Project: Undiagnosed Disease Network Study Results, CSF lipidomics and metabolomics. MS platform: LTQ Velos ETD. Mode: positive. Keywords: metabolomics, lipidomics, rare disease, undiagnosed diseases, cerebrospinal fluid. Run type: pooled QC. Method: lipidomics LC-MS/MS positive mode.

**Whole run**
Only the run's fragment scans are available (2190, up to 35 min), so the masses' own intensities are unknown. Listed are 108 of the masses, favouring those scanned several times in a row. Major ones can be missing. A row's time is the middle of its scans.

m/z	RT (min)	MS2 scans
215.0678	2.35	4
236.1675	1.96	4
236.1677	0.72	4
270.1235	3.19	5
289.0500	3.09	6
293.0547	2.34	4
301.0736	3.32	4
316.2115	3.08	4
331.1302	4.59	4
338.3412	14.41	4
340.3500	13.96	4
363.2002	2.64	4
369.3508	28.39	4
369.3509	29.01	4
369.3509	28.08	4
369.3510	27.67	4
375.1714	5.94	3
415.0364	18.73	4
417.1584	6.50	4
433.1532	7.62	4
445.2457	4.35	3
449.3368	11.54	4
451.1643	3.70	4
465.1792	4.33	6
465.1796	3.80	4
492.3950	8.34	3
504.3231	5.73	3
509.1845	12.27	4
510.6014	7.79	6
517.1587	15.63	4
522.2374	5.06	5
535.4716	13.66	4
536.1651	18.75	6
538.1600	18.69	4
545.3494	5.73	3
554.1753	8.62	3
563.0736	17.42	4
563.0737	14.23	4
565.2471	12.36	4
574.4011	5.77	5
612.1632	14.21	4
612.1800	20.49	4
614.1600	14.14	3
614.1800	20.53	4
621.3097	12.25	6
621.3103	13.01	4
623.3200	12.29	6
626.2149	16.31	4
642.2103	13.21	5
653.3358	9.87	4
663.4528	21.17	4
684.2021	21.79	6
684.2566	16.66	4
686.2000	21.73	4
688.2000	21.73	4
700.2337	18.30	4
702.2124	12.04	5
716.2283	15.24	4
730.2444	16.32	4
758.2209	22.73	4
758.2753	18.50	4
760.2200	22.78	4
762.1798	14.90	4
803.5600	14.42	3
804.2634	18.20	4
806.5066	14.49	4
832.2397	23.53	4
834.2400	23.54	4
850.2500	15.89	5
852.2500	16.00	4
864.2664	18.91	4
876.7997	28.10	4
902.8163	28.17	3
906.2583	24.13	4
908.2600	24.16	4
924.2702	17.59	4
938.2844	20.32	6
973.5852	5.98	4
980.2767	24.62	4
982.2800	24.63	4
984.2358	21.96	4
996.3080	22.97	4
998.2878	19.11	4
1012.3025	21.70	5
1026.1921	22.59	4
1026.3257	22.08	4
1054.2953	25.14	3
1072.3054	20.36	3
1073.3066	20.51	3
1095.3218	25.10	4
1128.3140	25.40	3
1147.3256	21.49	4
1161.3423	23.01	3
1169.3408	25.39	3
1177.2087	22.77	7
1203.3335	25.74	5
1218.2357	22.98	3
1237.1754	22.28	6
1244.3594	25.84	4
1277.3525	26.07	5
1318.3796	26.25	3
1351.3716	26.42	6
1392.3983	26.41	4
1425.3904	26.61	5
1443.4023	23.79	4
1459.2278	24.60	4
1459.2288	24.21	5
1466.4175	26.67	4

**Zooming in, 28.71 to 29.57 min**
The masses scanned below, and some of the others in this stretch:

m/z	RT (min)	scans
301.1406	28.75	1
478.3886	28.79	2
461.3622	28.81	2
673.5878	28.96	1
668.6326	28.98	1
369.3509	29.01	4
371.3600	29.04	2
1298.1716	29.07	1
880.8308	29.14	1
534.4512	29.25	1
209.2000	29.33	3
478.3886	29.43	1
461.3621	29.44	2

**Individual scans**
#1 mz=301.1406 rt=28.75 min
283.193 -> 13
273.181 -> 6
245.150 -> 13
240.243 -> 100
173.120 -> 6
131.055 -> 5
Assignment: Best ion formula, uncertain: C16H22NaO4+.

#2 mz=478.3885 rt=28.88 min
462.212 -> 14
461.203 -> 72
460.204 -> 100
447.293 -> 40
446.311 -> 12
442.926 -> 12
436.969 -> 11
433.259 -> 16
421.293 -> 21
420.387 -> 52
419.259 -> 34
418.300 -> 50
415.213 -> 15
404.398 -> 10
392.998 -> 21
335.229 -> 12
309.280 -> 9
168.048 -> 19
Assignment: Best ion formula, uncertain: C29H52NO4+. Some main peaks are unassigned, so the spectrum may be mixed.

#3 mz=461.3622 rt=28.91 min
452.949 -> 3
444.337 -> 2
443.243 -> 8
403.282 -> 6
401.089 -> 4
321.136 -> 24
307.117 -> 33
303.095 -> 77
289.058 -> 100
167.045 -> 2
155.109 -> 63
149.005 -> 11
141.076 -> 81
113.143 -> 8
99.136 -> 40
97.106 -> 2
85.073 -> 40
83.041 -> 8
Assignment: Best ion formula, uncertain: C29H49O4+. This ion alone may not settle the call. Some main peaks are unassigned, so the spectrum may be mixed.

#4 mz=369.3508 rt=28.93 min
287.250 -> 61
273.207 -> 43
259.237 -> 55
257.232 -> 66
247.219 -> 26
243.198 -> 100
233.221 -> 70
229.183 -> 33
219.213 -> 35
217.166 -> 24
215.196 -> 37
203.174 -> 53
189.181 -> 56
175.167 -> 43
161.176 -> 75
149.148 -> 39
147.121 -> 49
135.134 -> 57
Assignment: Best ion formula, uncertain: C27H45+. This scan alone may not settle the call. Some main peaks are unassigned, so the spectrum may be mixed.

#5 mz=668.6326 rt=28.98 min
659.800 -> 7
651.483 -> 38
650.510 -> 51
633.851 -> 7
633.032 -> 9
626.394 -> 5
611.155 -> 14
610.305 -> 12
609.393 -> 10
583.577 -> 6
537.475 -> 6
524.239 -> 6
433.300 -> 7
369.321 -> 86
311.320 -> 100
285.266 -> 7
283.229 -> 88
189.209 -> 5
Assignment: The ion is C45H82NO2+. This scan alone may not settle the call.

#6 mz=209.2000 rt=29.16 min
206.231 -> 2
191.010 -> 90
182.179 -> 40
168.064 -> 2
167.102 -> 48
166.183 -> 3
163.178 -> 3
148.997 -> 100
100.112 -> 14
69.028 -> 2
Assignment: Best ion formula, uncertain: C13H25N2+. This scan alone may not settle the call. Some main peaks are unassigned, so the spectrum may be mixed.

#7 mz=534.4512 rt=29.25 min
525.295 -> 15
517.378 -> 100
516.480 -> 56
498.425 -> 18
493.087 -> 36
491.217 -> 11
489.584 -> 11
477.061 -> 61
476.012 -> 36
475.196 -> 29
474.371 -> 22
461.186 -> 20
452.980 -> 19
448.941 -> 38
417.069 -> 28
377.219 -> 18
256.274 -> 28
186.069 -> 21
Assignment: Best ion formula, uncertain: C33H60NO4+. This scan alone may not settle the call. Some main peaks are unassigned, so the spectrum may be mixed.

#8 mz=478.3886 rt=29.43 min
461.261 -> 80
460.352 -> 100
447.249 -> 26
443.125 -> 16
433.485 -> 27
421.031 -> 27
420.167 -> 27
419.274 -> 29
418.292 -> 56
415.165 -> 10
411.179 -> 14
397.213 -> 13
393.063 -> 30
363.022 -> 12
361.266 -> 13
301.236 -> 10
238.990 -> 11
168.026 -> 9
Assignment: Best ion formula, uncertain: C29H52NO4+. Some main peaks are unassigned, so the spectrum may be mixed.

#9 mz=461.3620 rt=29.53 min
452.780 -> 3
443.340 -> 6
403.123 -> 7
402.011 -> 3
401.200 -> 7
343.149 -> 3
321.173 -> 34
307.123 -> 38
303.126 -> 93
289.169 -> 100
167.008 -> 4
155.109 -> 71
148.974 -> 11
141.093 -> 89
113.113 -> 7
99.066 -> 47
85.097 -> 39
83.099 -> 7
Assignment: Best ion formula, uncertain: C29H49O4+. This scan alone may not settle the call. Some main peaks are unassigned, so the spectrum may be mixed.

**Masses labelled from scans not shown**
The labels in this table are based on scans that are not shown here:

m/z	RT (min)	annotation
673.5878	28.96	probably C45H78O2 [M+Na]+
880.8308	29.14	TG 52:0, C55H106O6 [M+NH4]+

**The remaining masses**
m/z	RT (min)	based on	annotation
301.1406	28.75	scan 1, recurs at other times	tentatively C16H22NaO4+ (perhaps background, or a peak's tail)
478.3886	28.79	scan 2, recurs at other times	tentatively C29H52NO4+ (the spectrum may be mixed) (perhaps background, or a peak's tail)
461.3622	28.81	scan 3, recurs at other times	tentatively C29H49O4+ (the spectrum may be mixed) (perhaps background, or a peak's tail)
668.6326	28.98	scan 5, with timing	probably [M+NH4]+ of the molecule that gives 673.5878 (C45H78O2)
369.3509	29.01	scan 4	tentatively C27H45+ (the spectrum may be mixed)
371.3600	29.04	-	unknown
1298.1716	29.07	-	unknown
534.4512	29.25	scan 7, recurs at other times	tentatively C33H60NO4+ (the spectrum may be mixed) (perhaps background, or a peak's tail)
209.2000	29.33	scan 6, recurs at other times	tentatively C13H25N2+ (the spectrum may be mixed) (perhaps background, or a peak's tail)
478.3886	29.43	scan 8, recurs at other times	tentatively C29H52NO4+ (the spectrum may be mixed) (perhaps background, or a peak's tail)
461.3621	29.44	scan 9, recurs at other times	tentatively C29H49O4+ (the spectrum may be mixed) (perhaps background, or a peak's tail)

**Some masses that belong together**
- At 28.96 min, 2 masses probably come from one molecule, C45H78O2: 673.5878 [M+Na]+ and 668.6326 [M+NH4]+.